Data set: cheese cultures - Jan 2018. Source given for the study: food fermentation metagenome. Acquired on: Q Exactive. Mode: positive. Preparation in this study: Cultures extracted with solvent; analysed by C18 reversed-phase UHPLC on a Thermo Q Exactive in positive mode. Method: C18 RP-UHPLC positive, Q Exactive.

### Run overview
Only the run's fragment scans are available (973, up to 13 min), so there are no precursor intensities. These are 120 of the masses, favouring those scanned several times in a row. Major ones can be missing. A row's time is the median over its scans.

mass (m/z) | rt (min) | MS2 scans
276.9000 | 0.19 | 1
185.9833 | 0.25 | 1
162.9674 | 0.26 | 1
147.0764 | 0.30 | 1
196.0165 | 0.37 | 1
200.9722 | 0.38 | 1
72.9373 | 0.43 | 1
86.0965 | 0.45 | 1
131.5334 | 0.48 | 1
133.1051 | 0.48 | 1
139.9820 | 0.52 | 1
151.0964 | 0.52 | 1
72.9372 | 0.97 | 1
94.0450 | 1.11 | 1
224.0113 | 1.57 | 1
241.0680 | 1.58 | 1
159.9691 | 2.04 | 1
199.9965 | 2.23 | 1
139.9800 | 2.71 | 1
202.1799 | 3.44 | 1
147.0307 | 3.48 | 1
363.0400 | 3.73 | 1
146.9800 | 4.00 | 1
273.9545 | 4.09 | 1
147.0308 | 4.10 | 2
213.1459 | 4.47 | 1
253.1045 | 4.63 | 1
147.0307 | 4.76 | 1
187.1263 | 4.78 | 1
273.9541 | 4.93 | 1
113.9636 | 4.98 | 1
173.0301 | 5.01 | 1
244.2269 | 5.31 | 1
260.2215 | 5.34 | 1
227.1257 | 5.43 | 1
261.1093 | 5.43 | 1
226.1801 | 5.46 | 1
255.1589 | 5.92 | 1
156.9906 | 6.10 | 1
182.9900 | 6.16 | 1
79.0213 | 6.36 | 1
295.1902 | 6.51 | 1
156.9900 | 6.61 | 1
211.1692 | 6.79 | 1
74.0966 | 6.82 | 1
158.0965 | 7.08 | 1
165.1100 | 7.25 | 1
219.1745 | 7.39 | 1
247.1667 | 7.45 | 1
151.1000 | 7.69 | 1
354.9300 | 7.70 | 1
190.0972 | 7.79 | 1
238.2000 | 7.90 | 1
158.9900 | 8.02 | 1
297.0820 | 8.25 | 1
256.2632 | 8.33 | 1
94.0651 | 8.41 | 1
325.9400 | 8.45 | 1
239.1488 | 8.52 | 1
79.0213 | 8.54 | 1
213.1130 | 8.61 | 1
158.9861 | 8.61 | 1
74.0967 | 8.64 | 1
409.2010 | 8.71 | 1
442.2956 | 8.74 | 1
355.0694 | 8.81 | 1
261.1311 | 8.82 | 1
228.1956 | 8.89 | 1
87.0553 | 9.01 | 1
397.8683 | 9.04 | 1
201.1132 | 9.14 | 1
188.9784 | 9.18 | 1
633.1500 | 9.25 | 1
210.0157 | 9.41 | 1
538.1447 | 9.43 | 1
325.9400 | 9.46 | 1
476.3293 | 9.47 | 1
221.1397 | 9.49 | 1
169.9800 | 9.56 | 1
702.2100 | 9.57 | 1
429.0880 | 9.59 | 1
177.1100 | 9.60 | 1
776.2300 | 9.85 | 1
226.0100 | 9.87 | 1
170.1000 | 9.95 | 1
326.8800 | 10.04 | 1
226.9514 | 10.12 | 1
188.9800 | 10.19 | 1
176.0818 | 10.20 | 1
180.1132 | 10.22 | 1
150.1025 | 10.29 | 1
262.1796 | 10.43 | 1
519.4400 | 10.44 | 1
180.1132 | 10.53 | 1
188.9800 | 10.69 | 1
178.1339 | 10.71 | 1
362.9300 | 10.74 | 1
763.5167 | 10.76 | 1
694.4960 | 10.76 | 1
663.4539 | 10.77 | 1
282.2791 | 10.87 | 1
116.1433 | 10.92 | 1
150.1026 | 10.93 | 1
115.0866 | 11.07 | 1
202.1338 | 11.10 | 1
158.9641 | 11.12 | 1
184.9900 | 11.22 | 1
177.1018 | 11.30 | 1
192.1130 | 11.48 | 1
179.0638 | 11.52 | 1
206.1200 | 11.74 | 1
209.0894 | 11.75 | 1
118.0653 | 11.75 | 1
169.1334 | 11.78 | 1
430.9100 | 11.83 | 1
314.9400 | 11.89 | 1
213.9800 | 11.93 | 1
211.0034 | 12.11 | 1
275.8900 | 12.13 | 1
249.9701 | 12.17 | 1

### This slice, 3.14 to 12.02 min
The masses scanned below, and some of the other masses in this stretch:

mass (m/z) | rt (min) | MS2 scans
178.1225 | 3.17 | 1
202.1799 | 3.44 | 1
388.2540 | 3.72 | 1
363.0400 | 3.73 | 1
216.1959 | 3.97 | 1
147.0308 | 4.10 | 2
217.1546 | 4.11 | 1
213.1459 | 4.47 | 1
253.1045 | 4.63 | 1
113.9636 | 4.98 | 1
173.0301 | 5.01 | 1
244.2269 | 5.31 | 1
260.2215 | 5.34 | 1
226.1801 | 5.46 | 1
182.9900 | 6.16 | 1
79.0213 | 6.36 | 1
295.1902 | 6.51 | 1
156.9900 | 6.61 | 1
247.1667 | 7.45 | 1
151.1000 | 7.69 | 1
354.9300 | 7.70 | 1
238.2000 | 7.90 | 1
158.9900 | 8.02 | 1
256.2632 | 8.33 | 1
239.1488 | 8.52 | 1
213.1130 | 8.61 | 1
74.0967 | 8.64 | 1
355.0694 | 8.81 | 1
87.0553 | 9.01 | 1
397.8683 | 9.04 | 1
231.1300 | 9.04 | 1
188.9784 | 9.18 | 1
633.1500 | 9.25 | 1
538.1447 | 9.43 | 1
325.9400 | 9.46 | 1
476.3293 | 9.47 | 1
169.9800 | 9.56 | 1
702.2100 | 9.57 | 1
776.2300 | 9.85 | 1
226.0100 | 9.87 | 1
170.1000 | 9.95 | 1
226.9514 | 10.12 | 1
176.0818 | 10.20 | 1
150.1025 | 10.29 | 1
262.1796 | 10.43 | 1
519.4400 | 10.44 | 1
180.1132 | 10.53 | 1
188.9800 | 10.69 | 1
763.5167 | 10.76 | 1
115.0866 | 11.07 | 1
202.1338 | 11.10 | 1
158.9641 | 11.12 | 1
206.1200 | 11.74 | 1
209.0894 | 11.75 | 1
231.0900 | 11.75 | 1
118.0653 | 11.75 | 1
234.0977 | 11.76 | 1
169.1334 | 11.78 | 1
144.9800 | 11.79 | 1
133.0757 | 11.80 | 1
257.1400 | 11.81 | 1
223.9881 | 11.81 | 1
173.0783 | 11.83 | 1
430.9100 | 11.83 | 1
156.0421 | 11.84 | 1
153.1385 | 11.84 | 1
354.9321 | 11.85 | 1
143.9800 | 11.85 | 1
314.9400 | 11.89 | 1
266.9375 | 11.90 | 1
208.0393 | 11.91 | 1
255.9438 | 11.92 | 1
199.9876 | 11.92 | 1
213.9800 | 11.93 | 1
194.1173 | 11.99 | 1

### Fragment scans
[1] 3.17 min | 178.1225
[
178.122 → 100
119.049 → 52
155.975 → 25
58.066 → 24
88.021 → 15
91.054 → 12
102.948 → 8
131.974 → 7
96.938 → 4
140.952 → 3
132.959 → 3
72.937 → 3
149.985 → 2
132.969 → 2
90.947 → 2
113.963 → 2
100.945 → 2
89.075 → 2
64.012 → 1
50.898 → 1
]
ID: The ion is C11H16NO+.
Ranked candidates for C11H16NO [M]+: (2-formylphenyl)methyl-trimethylazanium, C[N+](C)(C)Cc1ccccc1C=O (0.29); (3-formylphenyl)methyl-trimethylazanium, C[N+](C)(C)Cc1cccc(C=O)c1 (0.23); trimethyl(phenacyl)azanium, C[N+](C)(C)CC(=O)c1ccccc1 (0.12); (4-formylphenyl)methyl-trimethylazanium, C[N+](C)(C)Cc1ccc(C=O)cc1 (0.04); other (0.32)
Peak assignments: m/z 58.066 C3H8N+; m/z 91.054 C7H7+ (C4H9NO lost); m/z 119.049 C8H7O+ (C3H9N lost); m/z 178.122 C11H16NO+ precursor

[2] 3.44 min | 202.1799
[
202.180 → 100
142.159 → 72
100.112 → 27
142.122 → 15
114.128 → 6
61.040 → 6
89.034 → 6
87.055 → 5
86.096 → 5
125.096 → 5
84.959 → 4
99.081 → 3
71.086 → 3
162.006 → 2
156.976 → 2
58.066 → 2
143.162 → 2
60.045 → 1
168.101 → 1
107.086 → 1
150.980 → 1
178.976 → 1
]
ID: Ion C11H24NO2+, likely [M+H]+ of C11H23NO2; structure open.
Peak assignments: m/z 86.096 C5H12N+; m/z 99.081 C6H11O+; m/z 100.112 C6H14N+; m/z 114.128 C7H16N+ (C4H8O2 lost); m/z 125.096 C8H13O+; m/z 142.122 C8H16NO+ (C3H8O lost); m/z 142.159 C9H20N+ (C2H4O2 lost); m/z 202.180 C11H24NO2+ precursor

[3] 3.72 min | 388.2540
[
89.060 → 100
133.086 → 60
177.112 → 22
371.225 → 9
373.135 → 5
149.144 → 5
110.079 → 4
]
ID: Best structure, with high confidence: Octaethylene glycol, OCCOCCOCCOCCOCCOCCOCCOCCO (C16H34O9, [M+NH4]+).
Ranked candidates for C16H34O9 [M+NH4]+: Octaethylene glycol, OCCOCCOCCOCCOCCOCCOCCOCCO (0.90); other (0.10)
Peak assignments: m/z 89.060 C4H9O2+ from *CCOCCO; m/z 133.086 C6H13O3+ from *CCOCCOCCO; m/z 177.112 C8H17O4+ from *CCOCCOCCOCCO

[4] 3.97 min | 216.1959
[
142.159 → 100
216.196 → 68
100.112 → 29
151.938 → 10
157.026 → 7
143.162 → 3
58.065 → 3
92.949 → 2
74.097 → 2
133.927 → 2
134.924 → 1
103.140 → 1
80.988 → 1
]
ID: Ion C12H26NO2+, likely [M+H]+ of C12H25NO2; structure open. Class: Carboxylic acids and derivatives.
Ranked candidates for C12H25NO2 [M+H]+: 3-(dibutylamino)-2-methylpropanoic acid, CCCCN(CCCC)CC(C)C(=O)O (0.10); other (0.90)
Peak assignments: m/z 100.112 C6H14N+; m/z 142.159 C9H20N+ (C3H6O2 lost); m/z 216.196 C12H26NO2+ precursor

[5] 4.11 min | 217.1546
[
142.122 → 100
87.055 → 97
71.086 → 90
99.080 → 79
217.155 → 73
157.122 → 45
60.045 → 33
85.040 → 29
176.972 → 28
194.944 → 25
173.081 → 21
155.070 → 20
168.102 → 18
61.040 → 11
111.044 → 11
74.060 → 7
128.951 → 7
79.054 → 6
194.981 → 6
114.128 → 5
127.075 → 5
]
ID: Ion C10H21N2O3+, likely [M+H]+ of C10H20N2O3; structure open.
Peak assignments: m/z 60.045 C2H6NO+; m/z 71.086 C5H11+; m/z 74.060 C3H8NO+; m/z 79.054 C6H7+; m/z 85.040 C3H5N2O+; m/z 87.055 C3H7N2O+; m/z 99.080 C6H11O+; m/z 111.044 C6H7O2+; m/z 114.128 C7H16N+; m/z 127.075 C7H11O2+ (C3H10N2O lost); m/z 142.122 C8H16NO+ (C2H5NO2 lost); m/z 157.122 C9H17O2+ (CH4N2O lost); m/z 168.102 C9H14NO2+; m/z 217.155 C10H21N2O3+ precursor

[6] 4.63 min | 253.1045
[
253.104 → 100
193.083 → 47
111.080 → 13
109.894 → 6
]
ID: The ion is C11H18NaO5+.
Peak assignments: m/z 111.080 C7H11O+; m/z 193.083 C9H14NaO3+ (C2H4O2 lost); m/z 253.104 C11H18NaO5+ precursor

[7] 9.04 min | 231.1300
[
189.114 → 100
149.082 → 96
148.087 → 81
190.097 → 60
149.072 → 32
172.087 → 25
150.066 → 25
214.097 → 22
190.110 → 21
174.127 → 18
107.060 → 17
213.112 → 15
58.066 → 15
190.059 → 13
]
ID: Not annotated.

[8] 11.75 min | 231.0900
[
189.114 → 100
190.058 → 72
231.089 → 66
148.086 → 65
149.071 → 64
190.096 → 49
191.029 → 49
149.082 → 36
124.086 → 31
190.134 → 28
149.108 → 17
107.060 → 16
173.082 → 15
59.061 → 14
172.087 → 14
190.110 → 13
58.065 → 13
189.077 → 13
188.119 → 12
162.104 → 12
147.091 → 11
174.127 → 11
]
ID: Not annotated.

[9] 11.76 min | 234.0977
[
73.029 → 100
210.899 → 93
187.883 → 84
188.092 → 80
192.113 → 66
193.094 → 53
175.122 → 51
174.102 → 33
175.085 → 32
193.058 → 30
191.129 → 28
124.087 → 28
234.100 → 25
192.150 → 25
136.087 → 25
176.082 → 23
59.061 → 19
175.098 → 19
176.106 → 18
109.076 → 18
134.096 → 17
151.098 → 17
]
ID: Ion formula probably C9H16NO6+. A better scan would help confirm this.

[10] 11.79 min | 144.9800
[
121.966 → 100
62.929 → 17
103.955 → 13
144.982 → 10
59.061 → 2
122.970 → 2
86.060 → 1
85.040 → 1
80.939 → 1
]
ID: Reads as inorganic or metal-containing ion. A better scan would help confirm this.

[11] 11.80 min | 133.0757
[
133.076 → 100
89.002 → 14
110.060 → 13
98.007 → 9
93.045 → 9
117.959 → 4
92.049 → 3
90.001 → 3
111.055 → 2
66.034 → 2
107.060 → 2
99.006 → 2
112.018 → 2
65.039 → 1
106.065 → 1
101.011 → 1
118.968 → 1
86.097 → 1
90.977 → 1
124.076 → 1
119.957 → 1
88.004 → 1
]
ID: No annotation.

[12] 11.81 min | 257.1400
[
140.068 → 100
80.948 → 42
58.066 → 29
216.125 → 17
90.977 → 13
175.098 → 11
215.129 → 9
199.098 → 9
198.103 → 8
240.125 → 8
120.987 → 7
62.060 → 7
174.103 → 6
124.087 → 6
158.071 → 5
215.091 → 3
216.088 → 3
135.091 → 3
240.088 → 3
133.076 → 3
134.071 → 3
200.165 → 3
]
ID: Unknown.

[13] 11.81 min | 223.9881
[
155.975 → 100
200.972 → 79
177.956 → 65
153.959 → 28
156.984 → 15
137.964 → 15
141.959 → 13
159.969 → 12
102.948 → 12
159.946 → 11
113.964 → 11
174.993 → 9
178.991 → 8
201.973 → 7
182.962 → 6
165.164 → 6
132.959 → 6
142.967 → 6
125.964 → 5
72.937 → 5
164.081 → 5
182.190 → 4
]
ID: Reads as inorganic or metal-containing ion.

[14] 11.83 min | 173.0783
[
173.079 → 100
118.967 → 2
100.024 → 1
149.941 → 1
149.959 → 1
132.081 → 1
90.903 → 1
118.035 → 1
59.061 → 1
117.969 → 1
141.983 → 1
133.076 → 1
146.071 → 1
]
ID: Ion formula probably C6H14NaO4+. A better scan would help confirm this.

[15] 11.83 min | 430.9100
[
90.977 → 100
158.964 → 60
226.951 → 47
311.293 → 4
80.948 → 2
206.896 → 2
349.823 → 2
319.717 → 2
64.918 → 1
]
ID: Reads as salt cluster ion.

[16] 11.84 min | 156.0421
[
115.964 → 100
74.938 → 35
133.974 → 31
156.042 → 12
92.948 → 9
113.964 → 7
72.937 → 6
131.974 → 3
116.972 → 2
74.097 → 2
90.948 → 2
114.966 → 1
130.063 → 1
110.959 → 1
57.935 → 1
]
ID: Reads as inorganic or metal-containing ion.

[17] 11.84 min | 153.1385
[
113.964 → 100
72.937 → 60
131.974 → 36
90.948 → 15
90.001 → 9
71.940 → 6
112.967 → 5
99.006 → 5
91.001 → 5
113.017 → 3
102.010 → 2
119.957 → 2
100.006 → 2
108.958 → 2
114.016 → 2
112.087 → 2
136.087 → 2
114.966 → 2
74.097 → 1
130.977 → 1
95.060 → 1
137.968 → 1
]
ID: Ion formula probably C9H17N2+. Another ion of the same compound would help confirm this. Some main peaks are unassigned, so the spectrum may be mixed.

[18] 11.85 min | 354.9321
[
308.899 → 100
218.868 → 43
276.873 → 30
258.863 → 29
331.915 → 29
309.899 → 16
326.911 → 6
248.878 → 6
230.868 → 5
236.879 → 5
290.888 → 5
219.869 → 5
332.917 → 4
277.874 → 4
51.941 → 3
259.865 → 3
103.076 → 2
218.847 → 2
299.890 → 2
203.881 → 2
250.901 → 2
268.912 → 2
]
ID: Reads as inorganic or metal-containing ion.

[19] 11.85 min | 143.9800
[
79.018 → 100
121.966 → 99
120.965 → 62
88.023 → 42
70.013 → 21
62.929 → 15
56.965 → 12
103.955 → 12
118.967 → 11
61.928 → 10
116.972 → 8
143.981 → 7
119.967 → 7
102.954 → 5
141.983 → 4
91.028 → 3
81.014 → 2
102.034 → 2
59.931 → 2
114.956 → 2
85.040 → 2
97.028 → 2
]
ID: Reads as inorganic or metal-containing ion.

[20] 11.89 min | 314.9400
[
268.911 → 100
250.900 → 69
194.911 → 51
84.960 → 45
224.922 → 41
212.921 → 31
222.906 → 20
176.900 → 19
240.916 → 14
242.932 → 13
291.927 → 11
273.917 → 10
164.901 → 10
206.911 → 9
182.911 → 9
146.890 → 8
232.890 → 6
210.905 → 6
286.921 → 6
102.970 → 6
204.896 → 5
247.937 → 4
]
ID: Reads as inorganic or metal-containing ion.

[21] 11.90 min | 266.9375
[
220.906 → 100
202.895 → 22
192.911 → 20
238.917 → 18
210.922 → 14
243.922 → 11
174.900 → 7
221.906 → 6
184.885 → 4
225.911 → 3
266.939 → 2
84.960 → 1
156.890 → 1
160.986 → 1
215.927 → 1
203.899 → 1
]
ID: Reads as inorganic or metal-containing ion.

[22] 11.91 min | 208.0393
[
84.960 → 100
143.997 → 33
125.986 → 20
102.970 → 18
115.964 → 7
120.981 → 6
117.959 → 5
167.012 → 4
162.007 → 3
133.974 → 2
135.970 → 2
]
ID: Reads as calcium adduct ion (CaC7H10N3O2+).

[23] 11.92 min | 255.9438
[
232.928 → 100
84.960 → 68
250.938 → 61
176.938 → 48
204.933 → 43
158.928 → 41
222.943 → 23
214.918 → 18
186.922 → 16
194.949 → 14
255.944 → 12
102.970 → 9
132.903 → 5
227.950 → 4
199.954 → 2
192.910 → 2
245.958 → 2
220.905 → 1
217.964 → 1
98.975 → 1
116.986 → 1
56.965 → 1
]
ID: Reads as inorganic or metal-containing ion.

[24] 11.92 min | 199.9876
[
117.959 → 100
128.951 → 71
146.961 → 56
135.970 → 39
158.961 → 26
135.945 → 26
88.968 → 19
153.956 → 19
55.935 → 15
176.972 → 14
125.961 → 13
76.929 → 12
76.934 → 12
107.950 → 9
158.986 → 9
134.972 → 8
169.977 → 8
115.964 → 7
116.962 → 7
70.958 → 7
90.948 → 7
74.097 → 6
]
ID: Reads as inorganic or metal-containing ion.

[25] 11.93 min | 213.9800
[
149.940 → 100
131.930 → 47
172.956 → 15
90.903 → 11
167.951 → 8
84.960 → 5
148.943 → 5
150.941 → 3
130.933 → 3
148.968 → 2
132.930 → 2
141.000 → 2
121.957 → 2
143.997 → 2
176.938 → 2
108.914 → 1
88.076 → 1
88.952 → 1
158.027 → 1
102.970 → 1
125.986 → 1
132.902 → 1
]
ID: Reads as inorganic or metal-containing ion.

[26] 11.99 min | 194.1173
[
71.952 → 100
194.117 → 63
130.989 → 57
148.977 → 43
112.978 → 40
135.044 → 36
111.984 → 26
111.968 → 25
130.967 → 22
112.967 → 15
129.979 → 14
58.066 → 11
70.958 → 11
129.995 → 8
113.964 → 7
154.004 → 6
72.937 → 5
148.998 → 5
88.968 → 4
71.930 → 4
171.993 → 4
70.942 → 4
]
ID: Ion formula probably C11H16NO2+. A better scan would help confirm this. Some main peaks are unassigned, so the spectrum may be mixed.

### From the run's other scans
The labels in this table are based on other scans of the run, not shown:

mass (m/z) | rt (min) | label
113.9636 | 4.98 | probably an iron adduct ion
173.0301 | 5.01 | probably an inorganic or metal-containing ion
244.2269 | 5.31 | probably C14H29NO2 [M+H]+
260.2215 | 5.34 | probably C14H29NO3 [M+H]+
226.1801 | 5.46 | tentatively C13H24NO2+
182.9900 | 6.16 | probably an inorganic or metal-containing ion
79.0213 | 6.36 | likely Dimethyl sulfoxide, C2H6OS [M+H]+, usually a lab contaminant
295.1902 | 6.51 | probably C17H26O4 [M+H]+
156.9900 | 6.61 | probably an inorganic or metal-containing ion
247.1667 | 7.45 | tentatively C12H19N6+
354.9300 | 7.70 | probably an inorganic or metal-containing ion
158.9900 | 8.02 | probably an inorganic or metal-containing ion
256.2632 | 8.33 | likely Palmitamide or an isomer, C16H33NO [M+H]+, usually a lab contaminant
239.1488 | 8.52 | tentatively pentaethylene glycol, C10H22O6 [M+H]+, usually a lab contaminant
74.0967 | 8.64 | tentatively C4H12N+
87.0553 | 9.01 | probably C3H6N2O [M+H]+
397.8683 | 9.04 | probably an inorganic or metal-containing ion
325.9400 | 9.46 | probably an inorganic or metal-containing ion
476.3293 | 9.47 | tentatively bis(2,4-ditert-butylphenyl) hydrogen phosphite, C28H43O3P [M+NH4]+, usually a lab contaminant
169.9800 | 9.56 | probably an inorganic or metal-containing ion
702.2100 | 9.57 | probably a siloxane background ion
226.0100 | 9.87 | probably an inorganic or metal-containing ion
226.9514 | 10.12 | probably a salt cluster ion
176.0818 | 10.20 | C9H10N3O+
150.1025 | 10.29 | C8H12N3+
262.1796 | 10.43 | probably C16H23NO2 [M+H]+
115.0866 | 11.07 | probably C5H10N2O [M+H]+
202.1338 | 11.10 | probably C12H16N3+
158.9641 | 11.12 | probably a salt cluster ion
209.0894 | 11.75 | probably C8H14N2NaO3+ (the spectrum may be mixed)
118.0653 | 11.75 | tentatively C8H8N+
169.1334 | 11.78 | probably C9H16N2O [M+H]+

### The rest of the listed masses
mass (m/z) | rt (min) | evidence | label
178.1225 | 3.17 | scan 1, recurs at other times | C11H16NO+ (perhaps background, or a peak's tail)
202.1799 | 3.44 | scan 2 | probably C11H23NO2 [M+H]+
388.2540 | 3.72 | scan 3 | Octaethylene glycol, C16H34O9 [M+NH4]+, usually a lab contaminant
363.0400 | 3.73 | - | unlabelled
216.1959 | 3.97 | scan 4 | probably C12H25NO2 [M+H]+
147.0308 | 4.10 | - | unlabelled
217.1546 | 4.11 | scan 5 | probably C10H20N2O3 [M+H]+
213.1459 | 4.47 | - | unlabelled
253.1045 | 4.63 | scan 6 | C11H18NaO5+
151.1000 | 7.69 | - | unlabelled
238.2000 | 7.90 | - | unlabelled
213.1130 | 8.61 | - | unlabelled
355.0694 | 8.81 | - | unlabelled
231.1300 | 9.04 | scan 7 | unlabelled
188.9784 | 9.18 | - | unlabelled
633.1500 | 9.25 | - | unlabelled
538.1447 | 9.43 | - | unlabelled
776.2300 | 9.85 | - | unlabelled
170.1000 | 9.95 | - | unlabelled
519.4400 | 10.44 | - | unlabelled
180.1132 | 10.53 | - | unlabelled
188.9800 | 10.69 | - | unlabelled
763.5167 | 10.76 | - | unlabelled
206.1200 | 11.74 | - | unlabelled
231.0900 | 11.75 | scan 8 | unlabelled
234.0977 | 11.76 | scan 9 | tentatively C9H16NO6+
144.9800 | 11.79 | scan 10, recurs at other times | probably an inorganic or metal-containing ion (perhaps background, or a peak's tail)
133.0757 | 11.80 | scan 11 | unlabelled
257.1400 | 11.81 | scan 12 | unlabelled
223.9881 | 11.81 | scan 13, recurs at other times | probably an inorganic or metal-containing ion (perhaps background, or a peak's tail)
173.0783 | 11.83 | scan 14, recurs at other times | tentatively C6H14NaO4+ (perhaps background, or a peak's tail)
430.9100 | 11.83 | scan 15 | probably a salt cluster ion
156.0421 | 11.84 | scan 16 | probably an inorganic or metal-containing ion
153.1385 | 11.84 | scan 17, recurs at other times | tentatively C9H17N2+ (the spectrum may be mixed) (perhaps background, or a peak's tail)
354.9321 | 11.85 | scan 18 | probably an inorganic or metal-containing ion
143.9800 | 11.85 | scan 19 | probably an inorganic or metal-containing ion
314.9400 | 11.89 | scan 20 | probably an inorganic or metal-containing ion
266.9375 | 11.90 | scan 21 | probably an inorganic or metal-containing ion
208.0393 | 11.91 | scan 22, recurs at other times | probably a calcium adduct ion (perhaps background, or a peak's tail)
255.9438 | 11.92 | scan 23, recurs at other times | probably an inorganic or metal-containing ion (perhaps background, or a peak's tail)
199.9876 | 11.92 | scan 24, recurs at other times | probably an inorganic or metal-containing ion (perhaps background, or a peak's tail)
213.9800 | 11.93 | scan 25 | probably an inorganic or metal-containing ion
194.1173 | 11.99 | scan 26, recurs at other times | tentatively C11H16NO2+ (the spectrum may be mixed) (perhaps background, or a peak's tail)